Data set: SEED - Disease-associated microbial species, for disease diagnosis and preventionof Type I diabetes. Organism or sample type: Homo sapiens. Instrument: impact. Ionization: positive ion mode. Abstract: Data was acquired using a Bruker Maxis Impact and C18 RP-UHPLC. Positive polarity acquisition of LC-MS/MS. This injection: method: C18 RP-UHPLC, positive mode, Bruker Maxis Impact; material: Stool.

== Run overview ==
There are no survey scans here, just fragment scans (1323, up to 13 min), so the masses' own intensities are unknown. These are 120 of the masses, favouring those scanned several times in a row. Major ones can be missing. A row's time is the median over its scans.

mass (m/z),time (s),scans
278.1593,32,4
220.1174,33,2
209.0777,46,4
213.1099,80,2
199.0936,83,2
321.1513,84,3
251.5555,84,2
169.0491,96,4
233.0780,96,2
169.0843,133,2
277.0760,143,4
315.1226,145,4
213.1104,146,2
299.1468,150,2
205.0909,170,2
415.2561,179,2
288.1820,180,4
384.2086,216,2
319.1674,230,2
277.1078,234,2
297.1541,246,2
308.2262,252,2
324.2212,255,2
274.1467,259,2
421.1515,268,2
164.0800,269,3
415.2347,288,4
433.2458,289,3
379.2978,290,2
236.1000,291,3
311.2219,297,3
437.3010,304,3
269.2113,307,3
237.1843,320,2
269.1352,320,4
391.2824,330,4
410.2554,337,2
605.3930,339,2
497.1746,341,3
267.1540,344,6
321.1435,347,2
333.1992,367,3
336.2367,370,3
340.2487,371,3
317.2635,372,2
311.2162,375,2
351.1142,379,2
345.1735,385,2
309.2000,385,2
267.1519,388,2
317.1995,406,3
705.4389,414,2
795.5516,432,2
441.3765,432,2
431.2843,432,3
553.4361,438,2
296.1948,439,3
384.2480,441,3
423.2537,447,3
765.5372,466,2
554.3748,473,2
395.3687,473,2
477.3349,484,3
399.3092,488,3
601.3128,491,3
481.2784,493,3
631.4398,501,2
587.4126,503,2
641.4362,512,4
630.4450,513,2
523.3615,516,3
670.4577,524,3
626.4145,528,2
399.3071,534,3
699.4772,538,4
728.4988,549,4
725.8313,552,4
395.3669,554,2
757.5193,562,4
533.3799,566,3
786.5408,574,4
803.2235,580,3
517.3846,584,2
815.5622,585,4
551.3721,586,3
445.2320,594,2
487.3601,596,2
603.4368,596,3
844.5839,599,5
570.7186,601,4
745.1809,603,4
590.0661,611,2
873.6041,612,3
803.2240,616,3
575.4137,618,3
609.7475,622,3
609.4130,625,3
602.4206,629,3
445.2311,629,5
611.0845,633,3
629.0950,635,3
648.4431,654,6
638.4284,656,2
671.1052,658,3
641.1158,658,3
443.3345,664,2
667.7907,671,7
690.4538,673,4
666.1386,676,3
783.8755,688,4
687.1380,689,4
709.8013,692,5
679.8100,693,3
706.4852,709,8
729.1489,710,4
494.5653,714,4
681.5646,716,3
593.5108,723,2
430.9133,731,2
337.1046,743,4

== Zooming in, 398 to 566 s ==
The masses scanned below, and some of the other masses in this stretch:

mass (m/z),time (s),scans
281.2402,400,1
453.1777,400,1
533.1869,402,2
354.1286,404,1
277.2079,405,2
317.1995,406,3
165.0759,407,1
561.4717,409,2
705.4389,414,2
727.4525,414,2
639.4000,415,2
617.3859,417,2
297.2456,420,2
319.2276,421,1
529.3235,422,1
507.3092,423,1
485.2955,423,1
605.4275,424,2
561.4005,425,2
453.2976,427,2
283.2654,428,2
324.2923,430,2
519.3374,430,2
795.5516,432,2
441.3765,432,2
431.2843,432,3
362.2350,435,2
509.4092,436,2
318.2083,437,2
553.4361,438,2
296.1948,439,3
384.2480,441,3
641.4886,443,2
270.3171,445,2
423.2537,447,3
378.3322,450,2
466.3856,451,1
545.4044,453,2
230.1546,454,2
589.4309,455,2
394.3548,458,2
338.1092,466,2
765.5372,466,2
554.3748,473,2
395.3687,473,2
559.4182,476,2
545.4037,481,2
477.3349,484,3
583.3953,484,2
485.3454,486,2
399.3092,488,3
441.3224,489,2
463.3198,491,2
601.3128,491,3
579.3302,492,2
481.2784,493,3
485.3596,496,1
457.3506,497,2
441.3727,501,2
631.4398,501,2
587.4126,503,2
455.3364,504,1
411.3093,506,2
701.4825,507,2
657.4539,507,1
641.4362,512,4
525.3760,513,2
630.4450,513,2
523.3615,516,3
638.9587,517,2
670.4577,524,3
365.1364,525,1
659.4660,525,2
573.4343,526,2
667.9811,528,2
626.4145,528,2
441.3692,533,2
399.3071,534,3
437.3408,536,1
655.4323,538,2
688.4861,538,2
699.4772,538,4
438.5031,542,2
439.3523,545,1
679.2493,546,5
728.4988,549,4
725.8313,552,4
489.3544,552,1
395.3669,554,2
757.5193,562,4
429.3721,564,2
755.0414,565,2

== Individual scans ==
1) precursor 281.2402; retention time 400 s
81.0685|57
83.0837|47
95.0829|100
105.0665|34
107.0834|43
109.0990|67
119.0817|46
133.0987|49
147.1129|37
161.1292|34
No confident match or formula.

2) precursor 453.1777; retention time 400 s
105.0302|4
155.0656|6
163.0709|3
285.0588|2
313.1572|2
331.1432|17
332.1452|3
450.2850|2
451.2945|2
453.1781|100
Formula candidates: C23H25N4O6+, score 0.32.

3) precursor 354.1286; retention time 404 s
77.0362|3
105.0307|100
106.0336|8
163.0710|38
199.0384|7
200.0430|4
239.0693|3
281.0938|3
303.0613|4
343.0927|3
Tentative composition C18H21NNaO5+. This ion alone may not settle the call.
Fragment ions: 163.0710 = C8H12NaO2+ | 105.0307 = C5H6NaO+

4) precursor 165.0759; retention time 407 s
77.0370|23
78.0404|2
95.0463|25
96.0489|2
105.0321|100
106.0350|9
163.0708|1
Formula candidates: C7H9N4O+, score 0.28.

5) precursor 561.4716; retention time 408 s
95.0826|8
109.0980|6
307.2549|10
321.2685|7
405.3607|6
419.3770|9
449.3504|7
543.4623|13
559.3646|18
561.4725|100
Neutral losses: H2O to 543.4623.

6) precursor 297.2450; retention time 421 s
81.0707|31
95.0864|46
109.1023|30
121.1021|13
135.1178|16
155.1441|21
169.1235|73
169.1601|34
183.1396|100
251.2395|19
Tentative composition C18H33O3+.
Fragment ions: 183.1396 = C11H19O2+ | 169.1601 = C11H21O+ | 169.1235 = C10H17O2+ | 155.1441 = C10H19O+ | 135.1178 = C10H15+ | 121.1021 = C9H13+ | 109.1023 = C8H13+ | 95.0864 = C7H11+ | 81.0707 = C6H9+

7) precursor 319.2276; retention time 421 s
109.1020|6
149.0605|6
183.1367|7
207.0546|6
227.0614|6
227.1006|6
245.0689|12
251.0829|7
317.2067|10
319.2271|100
Tentative composition C18H32NaO3+. This ion alone may not settle the call.

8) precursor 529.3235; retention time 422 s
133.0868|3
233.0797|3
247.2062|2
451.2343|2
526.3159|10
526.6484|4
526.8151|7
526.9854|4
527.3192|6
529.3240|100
Tentative composition C26H51NaO7P+. This ion alone may not settle the call.

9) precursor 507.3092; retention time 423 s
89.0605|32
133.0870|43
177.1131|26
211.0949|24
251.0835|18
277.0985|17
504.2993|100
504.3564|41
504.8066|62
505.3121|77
Small ions: 89.0605 C4H9O2+.

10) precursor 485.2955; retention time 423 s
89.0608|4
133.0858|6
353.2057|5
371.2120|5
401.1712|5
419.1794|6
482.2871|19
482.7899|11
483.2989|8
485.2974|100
Small ions: 89.0608 C4H9O2+.

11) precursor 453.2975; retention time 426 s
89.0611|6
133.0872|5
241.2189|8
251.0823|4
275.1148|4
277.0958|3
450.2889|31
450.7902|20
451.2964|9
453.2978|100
Tentative composition C27H42NaO4+. This ion alone may not settle the call.

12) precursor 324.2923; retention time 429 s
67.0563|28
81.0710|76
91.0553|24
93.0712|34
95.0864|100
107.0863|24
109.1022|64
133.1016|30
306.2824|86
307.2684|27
The ion is C20H38NO2+.
Fragment ions: 133.1016 = C10H13+ | 109.1022 = C8H13+ | 107.0863 = C8H11+ | 95.0864 = C7H11+ | 93.0712 = C7H9+ | 91.0553 = C7H7+ | 81.0710 = C6H9+

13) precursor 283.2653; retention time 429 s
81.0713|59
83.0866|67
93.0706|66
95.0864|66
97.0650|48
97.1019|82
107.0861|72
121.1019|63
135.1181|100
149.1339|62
Likely formula C18H34O2 ([M+H]+, ion C18H35O2+). A better scan would help confirm this.
Fragment ions: 149.1339 = C11H17+ | 135.1181 = C10H15+ | 121.1019 = C9H13+ | 107.0861 = C8H11+ | 97.1019 = C7H13+ | 97.0650 = C6H9O+ | 95.0864 = C7H11+ | 93.0706 = C7H9+ | 83.0866 = C6H11+ | 81.0713 = C6H9+

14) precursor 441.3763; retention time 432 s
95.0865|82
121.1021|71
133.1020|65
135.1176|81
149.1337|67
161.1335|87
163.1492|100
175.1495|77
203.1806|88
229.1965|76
C30H48O2, seen as [M+H]+. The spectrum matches Soyaspongenol C, CC1(C)C=CC2(C)CCC3(C)C(=CCC4C5(C)CCC(O)C(C)(CO)C5CCC43C)C2C1 (MSI level 2).
Fragment ions: 229.1965 = C17H25+ | 203.1806 = C15H23+ | 175.1495 = C13H19+ | 163.1492 = C12H19+ | 161.1335 = C12H17+ | 149.1337 = C11H17+ | 135.1176 = C10H15+ | 133.1020 = C10H13+ | 121.1021 = C9H13+ | 95.0865 = C7H11+

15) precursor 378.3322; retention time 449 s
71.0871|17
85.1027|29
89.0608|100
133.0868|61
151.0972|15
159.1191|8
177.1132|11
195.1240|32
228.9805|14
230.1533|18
Small ions: 89.0608 C4H9O2+, 85.1027 C6H13+, 71.0871 C5H11+.

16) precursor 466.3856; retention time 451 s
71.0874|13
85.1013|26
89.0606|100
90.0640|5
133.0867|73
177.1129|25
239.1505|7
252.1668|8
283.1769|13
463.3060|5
Small ions: 89.0606 C4H9O2+, 85.1013 C6H13+.

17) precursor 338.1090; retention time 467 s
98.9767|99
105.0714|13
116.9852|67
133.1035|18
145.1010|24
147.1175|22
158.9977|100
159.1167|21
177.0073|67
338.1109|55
Formula candidates: C16H21ClN3OS+, score 0.42.

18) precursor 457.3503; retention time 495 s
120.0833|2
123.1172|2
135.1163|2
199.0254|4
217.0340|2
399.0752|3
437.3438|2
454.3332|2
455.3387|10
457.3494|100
Neutral losses: HF to 437.3438. Small ions: 123.1172 C9H15+.

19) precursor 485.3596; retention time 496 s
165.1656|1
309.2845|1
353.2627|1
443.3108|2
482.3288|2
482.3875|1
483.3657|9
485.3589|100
The ion is C29H50NaO4+. This ion alone may not settle the call.

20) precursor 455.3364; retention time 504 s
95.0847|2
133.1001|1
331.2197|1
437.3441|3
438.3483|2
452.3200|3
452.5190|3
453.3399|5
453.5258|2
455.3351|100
No confident match or formula.

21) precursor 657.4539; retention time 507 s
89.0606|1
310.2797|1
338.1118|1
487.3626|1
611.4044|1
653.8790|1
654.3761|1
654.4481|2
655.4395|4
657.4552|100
Neutral losses: C2H6O to 611.4044. Small ions: 89.0606 C4H9O2+.

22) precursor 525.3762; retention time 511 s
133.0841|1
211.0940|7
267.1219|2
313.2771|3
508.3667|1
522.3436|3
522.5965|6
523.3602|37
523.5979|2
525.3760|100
Likely formula C28H54O7 ([M+Na]+, ion C28H54NaO7+).

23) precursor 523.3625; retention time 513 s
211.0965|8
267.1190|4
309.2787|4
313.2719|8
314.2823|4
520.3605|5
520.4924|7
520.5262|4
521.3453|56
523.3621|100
Tentative composition C28H52NaO7+.

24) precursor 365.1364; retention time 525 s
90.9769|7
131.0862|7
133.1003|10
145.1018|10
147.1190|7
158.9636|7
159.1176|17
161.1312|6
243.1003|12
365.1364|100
Not annotated.

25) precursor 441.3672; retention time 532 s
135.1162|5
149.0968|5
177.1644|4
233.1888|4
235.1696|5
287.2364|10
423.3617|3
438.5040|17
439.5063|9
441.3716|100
The ion is C30H49O2+.
Fragment ions: 441.3716 = precursor | 423.3617 = C30H47O+ loss of H2O | 287.2364 = C20H31O+ | 235.1696 = C15H23O2+ | 233.1888 = C16H25O+ | 177.1644 = C13H21+ | 149.0968 = C10H13O+ | 135.1162 = C10H15+

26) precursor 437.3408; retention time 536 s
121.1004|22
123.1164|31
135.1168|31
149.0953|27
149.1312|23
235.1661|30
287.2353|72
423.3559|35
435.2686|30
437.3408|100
Tentative composition C30H45O2+. A better scan would help confirm this.
Fragment ions: 437.3408 = precursor | 287.2353 = C20H31O+ | 235.1661 = C15H23O2+ | 149.1312 = C11H17+ | 149.0953 = C10H13O+ | 135.1168 = C10H15+ | 123.1164 = C9H15+ | 121.1004 = C9H13+
Structure candidates, most likely first: Gratiogenin, CC(C)(O)C1CCC(C)(C2CCC3(C)C4CC=C5C(CCC(O)C5(C)C)C4(C)C(=O)CC23C)O1 as [M+H-2H2O]+: 0.14 | CC1CCC2(C)CCC3(C)C(=CC=C4C5(C)CC=CC(C)(C(=O)O)C5CCC43C)C2C1C as [M+H]+: 0.03 | none of these: 0.83

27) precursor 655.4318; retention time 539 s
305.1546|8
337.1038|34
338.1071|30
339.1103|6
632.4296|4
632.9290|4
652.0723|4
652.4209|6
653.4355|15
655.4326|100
Tentative composition C36H65KNaO6+. This ion alone may not settle the call.

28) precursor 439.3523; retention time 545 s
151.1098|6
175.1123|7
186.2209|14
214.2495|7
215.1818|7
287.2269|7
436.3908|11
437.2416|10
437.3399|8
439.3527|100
Tentative composition C30H47O2+. A better scan would help confirm this.

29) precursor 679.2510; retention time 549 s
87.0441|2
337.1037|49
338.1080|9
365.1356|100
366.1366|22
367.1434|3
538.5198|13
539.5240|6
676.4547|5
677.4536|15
Formula candidates: C40H39O10+, score 0.09.

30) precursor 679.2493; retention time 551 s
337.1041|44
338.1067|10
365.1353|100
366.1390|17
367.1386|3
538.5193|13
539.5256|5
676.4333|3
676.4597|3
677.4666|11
Formula candidates: C29H43O18+, score 0.10.

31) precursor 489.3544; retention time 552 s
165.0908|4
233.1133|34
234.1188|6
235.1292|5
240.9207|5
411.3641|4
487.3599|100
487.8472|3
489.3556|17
Tentative composition C28H50NaO5+. A better scan would help confirm this. Much of the strong signal is not assigned to this ion.

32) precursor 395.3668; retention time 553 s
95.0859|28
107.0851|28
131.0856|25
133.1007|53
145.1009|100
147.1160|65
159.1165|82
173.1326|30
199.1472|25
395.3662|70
Tentative composition C29H47+.
Fragment ions: 395.3662 = precursor | 199.1472 = C15H19+ | 173.1326 = C13H17+ | 159.1165 = C12H15+ | 147.1160 = C11H15+ | 145.1009 = C11H13+ | 133.1007 = C10H13+ | 131.0856 = C10H11+ | 107.0851 = C8H11+ | 95.0859 = C7H11+
Structure candidates, most likely first: Ikshusterol, CCC(CCC(C)C1CCC2C3C(O)C=C4CC(O)CCC4(C)C3CCC12C)C(C)C as [M+H-2H2O]+: 0.19 | Stigmast-4-ene-3,6-diol, CCC(CCC(C)C1CCC2C3CC(O)C4=CC(O)CCC4(C)C3CCC12C)C(C)C as [M+H-2H2O]+: 0.04 | CCC(CCC(C)C1CCC2C3C=CC4=CC=CCC4(C)C3CCC12C)C(C)C as [M+H]+: 0.04 | none of these: 0.73

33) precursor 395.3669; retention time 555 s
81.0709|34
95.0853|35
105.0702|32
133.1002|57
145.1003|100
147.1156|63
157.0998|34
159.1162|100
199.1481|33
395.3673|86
Tentative composition C29H47+. Class: Steroids and steroid derivatives.
Fragment ions: 395.3673 = precursor | 199.1481 = C15H19+ | 159.1162 = C12H15+ | 157.0998 = C12H13+ | 147.1156 = C11H15+ | 145.1003 = C11H13+ | 133.1002 = C10H13+ | 105.0702 = C8H9+ | 95.0853 = C7H11+ | 81.0709 = C6H9+
Structure candidates, most likely first: Ikshusterol, CCC(CCC(C)C1CCC2C3C(O)C=C4CC(O)CCC4(C)C3CCC12C)C(C)C as [M+H-2H2O]+: 0.19 | Stigmast-4-ene-3,6-diol, CCC(CCC(C)C1CCC2C3CC(O)C4=CC(O)CCC4(C)C3CCC12C)C(C)C as [M+H-2H2O]+: 0.04 | CCC(CCC(C)C1CCC2C3C=CC4=CC=CCC4(C)C3CCC12C)C(C)C as [M+H]+: 0.04 | none of these: 0.73

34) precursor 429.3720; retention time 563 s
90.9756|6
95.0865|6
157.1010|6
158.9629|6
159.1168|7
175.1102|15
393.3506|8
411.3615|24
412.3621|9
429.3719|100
Likely formula C29H48O2 ([M+H]+, ion C29H49O2+).
Fragment ions: 429.3719 = precursor | 411.3615 = C29H47O+ loss of H2O | 393.3506 = C29H45+ loss of 2 H2O | 175.1102 = C12H15O+ | 159.1168 = C12H15+ | 157.1010 = C12H13+ | 95.0865 = C7H11+
Structure candidates for C29H48O2 [M+H]+, most likely first: CCC(CCC(C)C1CCC2C3C(=O)C=C4CC(O)CCC4(C)C3CCC12C)C(C)C: 0.24 | 6alpha-hydroxystigmast-4-en-3-one, CCC(CCC(C)C1CCC2C3CC(O)C4=CC(=O)CCC4(C)C3CCC12C)C(C)C: 0.10 | CCC(CCC(C)C1CCC2C3C(C=O)=C4CC(O)CCC4(C)C3CCC12C)C(C)C: 0.05 | none of these: 0.61

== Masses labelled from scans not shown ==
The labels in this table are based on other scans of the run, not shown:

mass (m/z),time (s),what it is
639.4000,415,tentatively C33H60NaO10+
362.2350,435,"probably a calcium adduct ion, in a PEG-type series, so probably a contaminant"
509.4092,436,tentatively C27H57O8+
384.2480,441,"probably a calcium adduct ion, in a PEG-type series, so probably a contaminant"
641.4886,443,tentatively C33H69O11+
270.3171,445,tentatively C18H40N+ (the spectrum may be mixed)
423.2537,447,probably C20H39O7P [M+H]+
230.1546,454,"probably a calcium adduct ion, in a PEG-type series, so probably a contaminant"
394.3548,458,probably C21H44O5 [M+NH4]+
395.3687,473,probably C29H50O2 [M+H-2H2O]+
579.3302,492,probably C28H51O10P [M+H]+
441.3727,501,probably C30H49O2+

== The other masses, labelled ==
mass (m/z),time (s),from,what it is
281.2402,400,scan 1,unlabelled
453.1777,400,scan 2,unlabelled
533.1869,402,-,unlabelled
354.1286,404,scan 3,tentatively C18H21NNaO5+
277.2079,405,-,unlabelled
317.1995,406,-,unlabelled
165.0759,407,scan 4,unlabelled
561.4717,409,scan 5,unlabelled
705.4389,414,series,"probably an ethoxylated polymer, in a series with steps of C2H4O"
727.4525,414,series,"probably an ethoxylated polymer, in a series with steps of C2H4O"
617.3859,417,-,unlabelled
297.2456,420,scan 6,tentatively C18H33O3+
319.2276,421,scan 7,tentatively C18H32NaO3+
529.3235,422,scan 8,tentatively C26H51NaO7P+
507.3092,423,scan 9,unlabelled
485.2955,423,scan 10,unlabelled
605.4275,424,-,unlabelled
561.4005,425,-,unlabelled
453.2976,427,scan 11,"tentatively C27H42NaO4+, in a PEG-type series, so probably a contaminant"
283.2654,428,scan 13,probably C18H34O2 [M+H]+
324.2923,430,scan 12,C20H38NO2+
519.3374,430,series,"probably an ethoxylated polymer, in a series with steps of C2H4O"
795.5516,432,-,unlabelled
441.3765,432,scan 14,"putatively Soyaspongenol C, C30H48O2 [M+H]+"
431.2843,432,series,"probably an ethoxylated polymer, in a series with steps of C2H4O"
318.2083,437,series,"probably an ethoxylated polymer, in a series with steps of C2H4O"
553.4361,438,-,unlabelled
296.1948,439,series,"probably an ethoxylated polymer, in a series with steps of C2H4O"
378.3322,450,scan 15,unlabelled
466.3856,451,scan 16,unlabelled
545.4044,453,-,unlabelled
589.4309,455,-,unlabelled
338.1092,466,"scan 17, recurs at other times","unlabelled (perhaps background, or a peak's tail)"
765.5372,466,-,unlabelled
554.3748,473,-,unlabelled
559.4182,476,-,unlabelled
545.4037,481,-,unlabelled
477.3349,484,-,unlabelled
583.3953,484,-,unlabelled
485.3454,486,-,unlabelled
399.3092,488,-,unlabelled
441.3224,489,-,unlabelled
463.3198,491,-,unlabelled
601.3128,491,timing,probably [M+Na]+ of the molecule that gives 579.3302 (C28H51O10P)
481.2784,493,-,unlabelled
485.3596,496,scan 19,probably C29H50NaO4+
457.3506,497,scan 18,unlabelled
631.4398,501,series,"probably an ethoxylated polymer, in a series with steps of C2H4O"
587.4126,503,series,"probably an ethoxylated polymer, in a series with steps of C2H4O"
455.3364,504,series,"probably an ethoxylated polymer, in a series with steps of C2H4O"
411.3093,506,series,"probably an ethoxylated polymer, in a series with steps of C2H4O"
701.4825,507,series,"probably an ethoxylated polymer, in a series with steps of C2H4O"
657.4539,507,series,"probably an ethoxylated polymer, in a series with steps of C2H4O"
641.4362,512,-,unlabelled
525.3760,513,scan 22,"probably C28H54O7 [M+Na]+, in a PEG-type series, so probably a contaminant"
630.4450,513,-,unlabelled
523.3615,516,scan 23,tentatively C28H52NaO7+
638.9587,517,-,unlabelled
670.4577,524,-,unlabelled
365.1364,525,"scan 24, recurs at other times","unlabelled (perhaps background, or a peak's tail)"
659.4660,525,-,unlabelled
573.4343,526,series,"probably an ethoxylated polymer, in a series with steps of C2H4O"
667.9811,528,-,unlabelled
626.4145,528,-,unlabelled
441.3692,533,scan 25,C30H49O2+
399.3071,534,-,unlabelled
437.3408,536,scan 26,tentatively C30H45O2+
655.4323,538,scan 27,tentatively C36H65KNaO6+
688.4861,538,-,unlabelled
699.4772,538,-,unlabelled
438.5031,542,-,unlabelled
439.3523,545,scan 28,tentatively C30H47O2+
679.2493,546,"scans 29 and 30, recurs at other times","unlabelled (perhaps background, or a peak's tail)"
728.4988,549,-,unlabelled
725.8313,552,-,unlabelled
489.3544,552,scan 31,tentatively C28H50NaO5+ (the spectrum may be mixed)
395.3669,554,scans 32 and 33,tentatively C29H47+
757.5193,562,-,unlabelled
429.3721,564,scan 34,probably C29H48O2 [M+H]+
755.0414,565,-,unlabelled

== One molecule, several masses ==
- At 492 s, 2 masses probably come from one molecule, C28H51O10P: 579.3302 [M+H]+ and 601.3128 [M+Na]+.